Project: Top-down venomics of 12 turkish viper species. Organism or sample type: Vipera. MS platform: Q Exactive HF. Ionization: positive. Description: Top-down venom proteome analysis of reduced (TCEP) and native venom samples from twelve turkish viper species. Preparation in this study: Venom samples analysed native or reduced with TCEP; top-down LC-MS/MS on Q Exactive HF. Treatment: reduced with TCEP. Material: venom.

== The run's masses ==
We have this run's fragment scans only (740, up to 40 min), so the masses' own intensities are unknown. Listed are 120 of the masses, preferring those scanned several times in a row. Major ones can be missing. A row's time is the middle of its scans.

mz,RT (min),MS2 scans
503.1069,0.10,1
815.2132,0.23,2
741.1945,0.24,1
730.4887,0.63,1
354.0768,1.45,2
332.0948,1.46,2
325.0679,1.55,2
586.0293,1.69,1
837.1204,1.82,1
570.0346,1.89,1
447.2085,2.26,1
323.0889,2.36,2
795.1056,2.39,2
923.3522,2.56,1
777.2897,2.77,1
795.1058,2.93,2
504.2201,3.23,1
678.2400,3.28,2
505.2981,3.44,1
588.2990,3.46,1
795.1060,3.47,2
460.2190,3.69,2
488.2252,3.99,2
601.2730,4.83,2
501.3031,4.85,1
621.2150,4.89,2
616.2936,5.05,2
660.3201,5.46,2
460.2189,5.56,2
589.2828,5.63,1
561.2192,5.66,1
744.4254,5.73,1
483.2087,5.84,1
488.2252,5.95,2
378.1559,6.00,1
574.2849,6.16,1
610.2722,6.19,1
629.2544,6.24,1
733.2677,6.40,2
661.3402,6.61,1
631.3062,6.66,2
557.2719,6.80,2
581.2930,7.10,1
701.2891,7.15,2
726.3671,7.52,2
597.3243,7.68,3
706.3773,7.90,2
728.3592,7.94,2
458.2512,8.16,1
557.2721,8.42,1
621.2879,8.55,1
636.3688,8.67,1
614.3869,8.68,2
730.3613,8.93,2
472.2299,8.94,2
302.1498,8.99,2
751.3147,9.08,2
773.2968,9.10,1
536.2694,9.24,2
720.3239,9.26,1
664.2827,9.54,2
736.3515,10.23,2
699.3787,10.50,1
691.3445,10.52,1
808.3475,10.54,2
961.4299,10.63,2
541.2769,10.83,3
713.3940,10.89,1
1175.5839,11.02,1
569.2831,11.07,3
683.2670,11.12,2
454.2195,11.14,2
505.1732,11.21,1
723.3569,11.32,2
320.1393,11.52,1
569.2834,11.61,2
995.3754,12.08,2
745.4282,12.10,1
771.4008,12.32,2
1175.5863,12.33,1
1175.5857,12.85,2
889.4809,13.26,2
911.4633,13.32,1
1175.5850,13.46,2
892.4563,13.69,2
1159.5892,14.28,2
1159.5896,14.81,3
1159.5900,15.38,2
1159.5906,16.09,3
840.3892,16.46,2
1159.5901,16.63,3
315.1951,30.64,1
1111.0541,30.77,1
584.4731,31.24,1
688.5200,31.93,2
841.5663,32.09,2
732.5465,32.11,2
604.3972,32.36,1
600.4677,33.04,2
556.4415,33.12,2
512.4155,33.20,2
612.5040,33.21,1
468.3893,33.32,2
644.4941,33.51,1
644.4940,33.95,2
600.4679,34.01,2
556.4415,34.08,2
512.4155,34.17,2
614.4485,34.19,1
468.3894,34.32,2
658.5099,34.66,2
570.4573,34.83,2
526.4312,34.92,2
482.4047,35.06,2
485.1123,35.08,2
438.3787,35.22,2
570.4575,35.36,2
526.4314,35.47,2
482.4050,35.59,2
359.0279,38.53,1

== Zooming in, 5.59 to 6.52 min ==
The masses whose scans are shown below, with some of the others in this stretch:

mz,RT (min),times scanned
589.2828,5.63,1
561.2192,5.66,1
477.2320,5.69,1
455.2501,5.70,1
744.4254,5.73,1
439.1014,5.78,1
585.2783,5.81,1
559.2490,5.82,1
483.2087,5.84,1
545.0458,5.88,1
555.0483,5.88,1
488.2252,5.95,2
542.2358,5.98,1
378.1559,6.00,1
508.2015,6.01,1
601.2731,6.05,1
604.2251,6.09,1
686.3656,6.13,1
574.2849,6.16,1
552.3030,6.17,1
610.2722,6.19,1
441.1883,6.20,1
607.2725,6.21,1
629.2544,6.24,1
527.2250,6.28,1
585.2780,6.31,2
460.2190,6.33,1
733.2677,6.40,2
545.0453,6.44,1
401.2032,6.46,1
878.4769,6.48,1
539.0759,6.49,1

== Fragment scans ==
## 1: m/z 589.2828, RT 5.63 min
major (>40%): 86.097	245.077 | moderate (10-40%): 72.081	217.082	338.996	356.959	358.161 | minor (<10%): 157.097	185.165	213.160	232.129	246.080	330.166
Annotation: Low-mass fragments fit 157.097 C7H13N2O2+, 86.097 C5H12N+, 72.081 C4H10N+. No formula scored well. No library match.

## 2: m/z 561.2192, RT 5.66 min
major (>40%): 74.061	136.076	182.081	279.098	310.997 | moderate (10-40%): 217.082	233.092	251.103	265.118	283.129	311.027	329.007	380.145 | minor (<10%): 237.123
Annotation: Ion formula probably C26H33N4O10+.
Peaks: 74.061 = C3H8NO+; 136.076 = C8H10NO+; 182.081 = C9H12NO3+; 217.082 = C8H13N2O5+; 233.092 = C12H13N2O3+; 237.123 = C12H17N2O3+; 251.103 = C12H15N2O4+; 265.118 = C13H17N2O4+; 279.098 = C13H15N2O5+; 283.129 = C13H19N2O5+; 311.027 = C10H7N4O8+

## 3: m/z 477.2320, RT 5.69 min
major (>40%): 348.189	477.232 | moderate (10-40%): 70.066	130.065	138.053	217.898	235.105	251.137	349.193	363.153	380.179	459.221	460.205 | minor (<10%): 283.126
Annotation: C21H34N4NaO7+; most likely C21H34N4O7 as [M+Na]+. No structure assigned.
Peaks: 70.066 = C4H8N+; 130.065 = C9H8N+; 138.053 = C5H9NNaO2+; 459.221 = C21H32N4NaO6+ loss of H2O; 460.205 = C21H31N3NaO7+ loss of NH3; 477.232 = C21H34N4NaO7+ precursor

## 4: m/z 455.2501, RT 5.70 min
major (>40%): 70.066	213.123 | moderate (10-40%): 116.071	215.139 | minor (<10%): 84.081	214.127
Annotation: Ion formula C21H35N4O7+; adduct and structure open.
Peaks: 70.066 = C4H8N+; 84.081 = C5H10N+; 116.071 = C5H10NO2+; 213.123 = C10H17N2O3+; 215.139 = C10H19N2O3+

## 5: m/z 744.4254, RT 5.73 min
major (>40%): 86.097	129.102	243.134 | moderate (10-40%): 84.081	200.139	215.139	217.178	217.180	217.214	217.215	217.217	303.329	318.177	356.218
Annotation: Low-mass fragments fit 86.097 C5H12N+, 84.081 C5H10N+. No formula scored well. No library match.

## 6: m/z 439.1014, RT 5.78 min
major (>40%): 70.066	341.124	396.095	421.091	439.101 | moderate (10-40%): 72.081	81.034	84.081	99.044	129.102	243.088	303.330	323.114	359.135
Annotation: C17H20N4O8P+; most likely C17H19N4O8P as [M+H]+. No structure assigned.

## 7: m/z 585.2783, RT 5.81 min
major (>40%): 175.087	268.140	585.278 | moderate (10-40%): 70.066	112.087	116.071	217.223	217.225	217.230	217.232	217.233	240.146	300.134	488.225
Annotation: C27H37N8O7+; most likely C27H36N8O7 as [M+H]+. No structure assigned.
Structure candidates for C27H36N8O7 [M+H]+, most likely first: N=C(N)NCCCC(NC(=O)C1CCC(=O)N1)C(=O)NC(Cc1c[nH]c2ccc(O)cc12)C(=O)N1CCCC1C(=O)O (in silico): 0.21; not listed: 0.79
Peaks: 70.066 = C4H8N+; 112.087 = C5H10N3+; 116.071 = C5H10NO2+; 175.087 = C10H11N2O+; 300.134 = C16H18N3O3+; 488.225 = C22H30N7O6+ loss of C5H7NO; 585.278 = C27H37N8O7+ precursor

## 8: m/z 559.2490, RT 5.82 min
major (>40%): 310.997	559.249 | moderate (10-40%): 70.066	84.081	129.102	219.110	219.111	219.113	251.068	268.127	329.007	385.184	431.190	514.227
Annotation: C24H36N6NaO8+; most likely C24H36N6O8 as [M+Na]+. No structure assigned. Another ion of the same compound would help confirm this.
Peaks: 70.066 = C4H8N+; 84.081 = C5H10N+; 219.110 = C7H15N4O4+; 219.111 = C10H16N2NaO2+; 219.113 = C12H15N2O2+; 559.249 = C24H36N6NaO8+ precursor

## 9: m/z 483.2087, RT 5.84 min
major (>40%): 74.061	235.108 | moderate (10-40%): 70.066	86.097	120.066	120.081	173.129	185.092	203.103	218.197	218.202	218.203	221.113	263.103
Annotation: Low-mass fragments fit 173.129 C8H17N2O2+, 120.081 C8H10N+, 120.066 C4H10NO3+, 86.097 C5H12N+, 74.061 C3H8NO+, 70.066 C4H8N+. No formula scored well. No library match.

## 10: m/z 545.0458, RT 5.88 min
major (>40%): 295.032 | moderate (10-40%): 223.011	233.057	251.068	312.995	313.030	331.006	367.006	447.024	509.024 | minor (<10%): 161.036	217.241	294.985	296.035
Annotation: Best formula C19H9FN8O11 as [M+H]+; not identified further.
Peaks: 251.068 = C12H7N6O+; 367.006 = C13H7N2O11+

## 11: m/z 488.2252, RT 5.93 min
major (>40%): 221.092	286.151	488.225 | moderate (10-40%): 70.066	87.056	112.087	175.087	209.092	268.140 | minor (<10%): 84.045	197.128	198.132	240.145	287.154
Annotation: C22H30N7O6+; most likely C22H29N7O6 as [M+H]+. No structure assigned.
Structure candidates for C22H29N7O6 [M+H]+, most likely first: N=C(N)NCCCC(NC(=O)C1CCC(=O)N1)C(=O)NC(Cc1c[nH]c2ccc(O)cc12)C(=O)O (in silico): 0.21; not listed: 0.79
Peaks: 70.066 = C4H8N+; 84.045 = C4H6NO+; 87.056 = C3H7N2O+; 112.087 = C5H10N3+; 175.087 = C10H11N2O+; 197.128 = C10H17N2O2+; 209.092 = C10H13N2O3+; 221.092 = C11H13N2O3+; 268.140 = C11H18N5O3+; 286.151 = C11H20N5O4+; 488.225 = C22H30N7O6+ precursor

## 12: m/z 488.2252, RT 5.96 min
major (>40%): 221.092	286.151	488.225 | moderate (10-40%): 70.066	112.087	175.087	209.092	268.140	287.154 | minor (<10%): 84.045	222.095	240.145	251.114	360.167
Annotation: C22H30N7O6+; most likely C22H29N7O6 as [M+H]+. No structure assigned.
Structure candidates for C22H29N7O6 [M+H]+, most likely first: N=C(N)NCCCC(NC(=O)C1CCC(=O)N1)C(=O)NC(Cc1c[nH]c2ccc(O)cc12)C(=O)O (in silico): 0.21; not listed: 0.79
Peaks: 70.066 = C4H8N+; 84.045 = C4H6NO+; 112.087 = C5H10N3+; 175.087 = C10H11N2O+; 209.092 = C10H13N2O3+; 221.092 = C11H13N2O3+; 251.114 = C11H15N4O3+; 268.140 = C11H18N5O3+; 286.151 = C11H20N5O4+; 488.225 = C22H30N7O6+ precursor

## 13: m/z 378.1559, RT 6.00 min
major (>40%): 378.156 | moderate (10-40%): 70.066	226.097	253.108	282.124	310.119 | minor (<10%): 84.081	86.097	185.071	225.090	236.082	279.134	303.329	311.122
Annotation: Low-mass fragments fit 86.097 C5H12N+, 84.081 C5H10N+, 70.066 C4H8N+. No formula scored well. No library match.

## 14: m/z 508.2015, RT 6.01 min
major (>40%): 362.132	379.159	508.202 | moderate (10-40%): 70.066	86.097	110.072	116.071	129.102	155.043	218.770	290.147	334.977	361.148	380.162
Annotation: Ion formula probably C20H31N5NaO9+.
Peaks: 70.066 = C4H8N+; 86.097 = C5H12N+; 110.072 = C5H8N3+; 116.071 = C5H10NO2+; 155.043 = C4H8N2NaO3+; 362.132 = C12H20N5O8+; 379.159 = C14H25N3O9+•; 508.202 = C20H31N5NaO9+ precursor

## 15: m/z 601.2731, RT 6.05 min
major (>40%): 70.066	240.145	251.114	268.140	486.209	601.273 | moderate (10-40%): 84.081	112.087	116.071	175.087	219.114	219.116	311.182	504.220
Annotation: Low-mass fragments fit 116.071 C5H10NO2+, 112.087 C5H10N3+, 84.081 C5H10N+, 70.066 C4H8N+. No formula scored well. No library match.

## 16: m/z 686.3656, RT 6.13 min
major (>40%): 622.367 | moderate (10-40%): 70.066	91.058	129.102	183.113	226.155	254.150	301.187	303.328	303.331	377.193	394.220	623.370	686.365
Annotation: Low-mass fragments fit 70.066 C4H8N+. No formula scored well. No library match.

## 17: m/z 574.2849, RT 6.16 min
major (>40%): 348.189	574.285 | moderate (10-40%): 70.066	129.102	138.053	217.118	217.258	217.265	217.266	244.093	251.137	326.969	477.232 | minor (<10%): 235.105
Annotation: C26H41N5NaO8+; most likely C26H41N5O8 as [M+Na]+. No structure assigned. Class: Polypeptides. Another ion of the same compound would help confirm this.
Peaks: 70.066 = C4H8N+; 138.053 = C5H9NNaO2+; 217.118 = C9H17N2O4+; 235.105 = C10H16N2NaO3+; 244.093 = C9H14N3O5+; 251.137 = C11H20N2NaO3+; 477.232 = C21H34N4NaO7+ loss of C5H7NO; 574.285 = C26H41N5NaO8+ precursor

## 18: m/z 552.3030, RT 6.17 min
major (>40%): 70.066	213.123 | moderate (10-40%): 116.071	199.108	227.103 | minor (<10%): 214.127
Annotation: C26H42N5O8+; most likely C26H41N5O8 as [M+H]+. No structure assigned. Class: Polypeptides.
Peaks: 70.066 = C4H8N+; 116.071 = C5H10NO2+; 199.108 = C9H15N2O3+; 213.123 = C10H17N2O3+; 227.103 = C10H15N2O4+

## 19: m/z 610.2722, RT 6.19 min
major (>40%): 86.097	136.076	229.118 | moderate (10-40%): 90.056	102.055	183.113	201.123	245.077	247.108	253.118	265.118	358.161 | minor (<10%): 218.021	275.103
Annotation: Low-mass fragments fit 136.076 C8H10NO+, 102.055 C4H8NO2+, 90.056 C3H8NO2+, 86.097 C5H12N+. No formula scored well. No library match.

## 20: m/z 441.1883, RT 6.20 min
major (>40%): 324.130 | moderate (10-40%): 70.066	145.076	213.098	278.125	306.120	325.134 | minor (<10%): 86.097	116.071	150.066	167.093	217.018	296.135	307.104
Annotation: Low-mass fragments fit 167.093 C7H11N4O+, 150.066 C7H8N3O+, 145.076 C9H9N2+, 116.071 C5H10NO2+, 70.066 C4H8N+. No formula scored well. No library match.

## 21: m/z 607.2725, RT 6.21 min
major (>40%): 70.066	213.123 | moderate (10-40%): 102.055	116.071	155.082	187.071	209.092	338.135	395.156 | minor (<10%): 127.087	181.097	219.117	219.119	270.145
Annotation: Low-mass fragments fit 155.082 C7H11N2O2+, 127.087 C6H11N2O+, 116.071 C5H10NO2+, 102.055 C4H8NO2+, 70.066 C4H8N+. No formula scored well. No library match.

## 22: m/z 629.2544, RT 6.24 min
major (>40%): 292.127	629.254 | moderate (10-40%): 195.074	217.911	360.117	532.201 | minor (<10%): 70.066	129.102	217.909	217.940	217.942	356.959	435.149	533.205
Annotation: Low-mass fragments fit 70.066 C4H8N+. No formula scored well. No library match.

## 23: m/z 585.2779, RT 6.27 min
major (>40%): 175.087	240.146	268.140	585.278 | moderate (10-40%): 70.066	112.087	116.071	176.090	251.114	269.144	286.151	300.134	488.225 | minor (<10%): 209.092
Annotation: C27H37N8O7+; most likely C27H36N8O7 as [M+H]+. No structure assigned.
Structure candidates for C27H36N8O7 [M+H]+, most likely first: N=C(N)NCCCC(NC(=O)C1CCC(=O)N1)C(=O)NC(Cc1c[nH]c2ccc(O)cc12)C(=O)N1CCCC1C(=O)O (in silico): 0.21; not listed: 0.79
Peaks: 70.066 = C4H8N+; 112.087 = C5H10N3+; 116.071 = C5H10NO2+; 175.087 = C10H11N2O+; 209.092 = C10H13N2O3+; 286.151 = C11H20N5O4+; 488.225 = C22H30N7O6+ loss of C5H7NO; 585.278 = C27H37N8O7+ precursor

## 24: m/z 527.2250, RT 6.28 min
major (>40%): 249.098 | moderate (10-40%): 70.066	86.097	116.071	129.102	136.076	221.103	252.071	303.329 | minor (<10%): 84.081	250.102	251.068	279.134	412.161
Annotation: C25H31N6O7+; most likely C25H30N6O7 as [M+H]+. No structure assigned. Class: Polypeptides.
Structure candidates for C25H30N6O7 [M+H]+, most likely first: O=C1CCC(C(=O)NC(Cc2cnc[nH]2)C(=O)NC(Cc2ccc(O)cc2)C(=O)N2CCCC2C(=O)O)N1 (in silico): 0.21; not listed: 0.79
Peaks: 70.066 = C4H8N+; 84.081 = C5H10N+; 86.097 = C5H12N+; 116.071 = C5H10NO2+; 136.076 = C8H10NO+; 251.068 = C12H7N6O+; 279.134 = C14H19N2O4+

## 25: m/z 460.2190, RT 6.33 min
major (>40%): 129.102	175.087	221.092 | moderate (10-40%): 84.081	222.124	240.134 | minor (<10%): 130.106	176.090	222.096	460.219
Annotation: Ion formula C22H30N5O6+; adduct and structure open.
Peaks: 84.081 = C5H10N+; 175.087 = C10H11N2O+; 221.092 = C11H13N2O3+; 222.124 = C11H16N3O2+; 240.134 = C11H18N3O3+; 460.219 = C22H30N5O6+ precursor

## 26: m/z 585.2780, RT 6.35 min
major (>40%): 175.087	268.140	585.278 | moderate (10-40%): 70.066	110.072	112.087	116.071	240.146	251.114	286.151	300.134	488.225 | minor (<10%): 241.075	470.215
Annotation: C27H37N8O7+; most likely C27H36N8O7 as [M+H]+. No structure assigned. Class: Polypeptides.
Structure candidates for C27H36N8O7 [M+H]+, most likely first: N=C(N)NCCCC(NC(=O)C1CCC(=O)N1)C(=O)NC(Cc1c[nH]c2ccc(O)cc12)C(=O)N1CCCC1C(=O)O (in silico): 0.21; not listed: 0.79
Peaks: 70.066 = C4H8N+; 110.072 = C5H8N3+; 112.087 = C5H10N3+; 116.071 = C5H10NO2+; 175.087 = C10H11N2O+; 286.151 = C11H20N5O4+; 300.134 = C16H18N3O3+; 470.215 = C22H28N7O5+; 488.225 = C22H30N7O6+ loss of C5H7NO; 585.278 = C27H37N8O7+ precursor

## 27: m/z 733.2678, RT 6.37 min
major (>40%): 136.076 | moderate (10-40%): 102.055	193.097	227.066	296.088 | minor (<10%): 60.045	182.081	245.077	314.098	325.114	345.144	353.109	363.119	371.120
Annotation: Ion formula C32H41N6O14+; adduct and structure open.
Peaks: 60.045 = C2H6NO+; 102.055 = C4H8NO2+; 136.076 = C8H10NO+; 182.081 = C9H12NO3+; 193.097 = C10H13N2O2+; 227.066 = C9H11N2O5+; 245.077 = C9H13N2O6+; 296.088 = C12H14N3O6+; 325.114 = C12H21O10+

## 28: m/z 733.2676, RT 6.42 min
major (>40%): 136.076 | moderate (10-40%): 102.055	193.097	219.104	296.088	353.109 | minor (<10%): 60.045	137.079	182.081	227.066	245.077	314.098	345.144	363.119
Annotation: Ion formula C32H41N6O14+; adduct and structure open. Class: Polypeptides.
Peaks: 60.045 = C2H6NO+; 102.055 = C4H8NO2+; 136.076 = C8H10NO+; 182.081 = C9H12NO3+; 193.097 = C10H13N2O2+; 219.104 = C16H13N+•; 227.066 = C9H11N2O5+; 245.077 = C9H13N2O6+

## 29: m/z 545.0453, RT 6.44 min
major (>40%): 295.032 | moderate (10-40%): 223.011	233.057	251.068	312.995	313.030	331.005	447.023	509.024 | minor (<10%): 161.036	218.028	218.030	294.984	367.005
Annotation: No formula scored well. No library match.

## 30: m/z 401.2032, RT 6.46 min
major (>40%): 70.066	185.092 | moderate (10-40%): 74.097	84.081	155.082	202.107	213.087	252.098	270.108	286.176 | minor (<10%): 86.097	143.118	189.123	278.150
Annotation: Ion formula probably C17H29N4O7+.
Peaks: 70.066 = C4H8N+; 74.097 = C4H12N+; 84.081 = C5H10N+; 86.097 = C5H12N+; 143.118 = C7H15N2O+; 155.082 = C7H11N2O2+; 185.092 = C8H13N2O3+; 189.123 = C8H17N2O3+; 202.107 = C9H16NO4+; 213.087 = C9H13N2O4+; 252.098 = C11H14N3O4+; 270.108 = C11H16N3O5+; 278.150 = C14H20N3O3+; 286.176 = C13H24N3O4+

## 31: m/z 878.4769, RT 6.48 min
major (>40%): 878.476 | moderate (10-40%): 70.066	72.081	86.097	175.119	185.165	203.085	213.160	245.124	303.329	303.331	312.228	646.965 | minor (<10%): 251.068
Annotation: Ion formula probably C44H64N9O10+. The call may need more than this one scan.
Peaks: 70.066 = C4H8N+; 72.081 = C4H10N+; 86.097 = C5H12N+; 175.119 = C6H15N4O2+; 185.165 = C10H21N2O+; 213.160 = C11H21N2O2+; 245.124 = C9H17N4O4+; 312.228 = C14H28N6O2+•; 878.476 = C44H64N9O10+ precursor

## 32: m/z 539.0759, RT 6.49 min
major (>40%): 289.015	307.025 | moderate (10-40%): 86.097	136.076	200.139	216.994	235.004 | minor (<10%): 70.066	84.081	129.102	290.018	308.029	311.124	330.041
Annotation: Low-mass fragments fit 136.076 C8H10NO+, 86.097 C5H12N+, 84.081 C5H10N+, 70.066 C4H8N+. No formula scored well. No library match.

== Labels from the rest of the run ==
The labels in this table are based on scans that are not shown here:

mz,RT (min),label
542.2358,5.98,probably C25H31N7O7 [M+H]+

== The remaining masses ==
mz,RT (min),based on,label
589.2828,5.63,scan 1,unknown
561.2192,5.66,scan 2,tentatively C26H33N4O10+
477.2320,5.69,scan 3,probably C21H34N4O7 [M+Na]+
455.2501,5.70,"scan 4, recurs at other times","C21H35N4O7+ (perhaps background, or a peak's tail)"
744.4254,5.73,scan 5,unknown
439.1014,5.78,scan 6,probably C17H19N4O8P [M+H]+
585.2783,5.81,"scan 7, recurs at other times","probably C27H36N8O7 [M+H]+ (perhaps background, or a peak's tail)"
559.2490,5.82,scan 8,probably C24H36N6O8 [M+Na]+
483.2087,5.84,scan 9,unknown
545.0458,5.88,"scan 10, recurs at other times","probably C19H9FN8O11 [M+H]+ (perhaps background, or a peak's tail)"
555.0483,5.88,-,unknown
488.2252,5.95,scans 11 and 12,probably C22H29N7O6 [M+H]+
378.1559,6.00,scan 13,unknown
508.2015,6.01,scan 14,tentatively C20H31N5NaO9+
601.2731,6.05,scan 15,unknown
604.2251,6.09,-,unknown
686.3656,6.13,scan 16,unknown
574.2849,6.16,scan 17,probably C26H41N5O8 [M+Na]+
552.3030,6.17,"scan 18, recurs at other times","probably C26H41N5O8 [M+H]+ (perhaps background, or a peak's tail)"
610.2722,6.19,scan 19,unknown
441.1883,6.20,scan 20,unknown
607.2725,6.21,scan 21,unknown
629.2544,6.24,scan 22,unknown
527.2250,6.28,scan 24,probably C25H30N6O7 [M+H]+
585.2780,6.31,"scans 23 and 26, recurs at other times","probably C27H36N8O7 [M+H]+ (perhaps background, or a peak's tail)"
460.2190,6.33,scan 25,C22H30N5O6+
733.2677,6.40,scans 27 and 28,C32H41N6O14+
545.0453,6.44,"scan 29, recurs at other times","unknown (perhaps background, or a peak's tail)"
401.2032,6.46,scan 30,tentatively C17H29N4O7+
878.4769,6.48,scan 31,tentatively C44H64N9O10+
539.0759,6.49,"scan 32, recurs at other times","unknown (perhaps background, or a peak's tail)"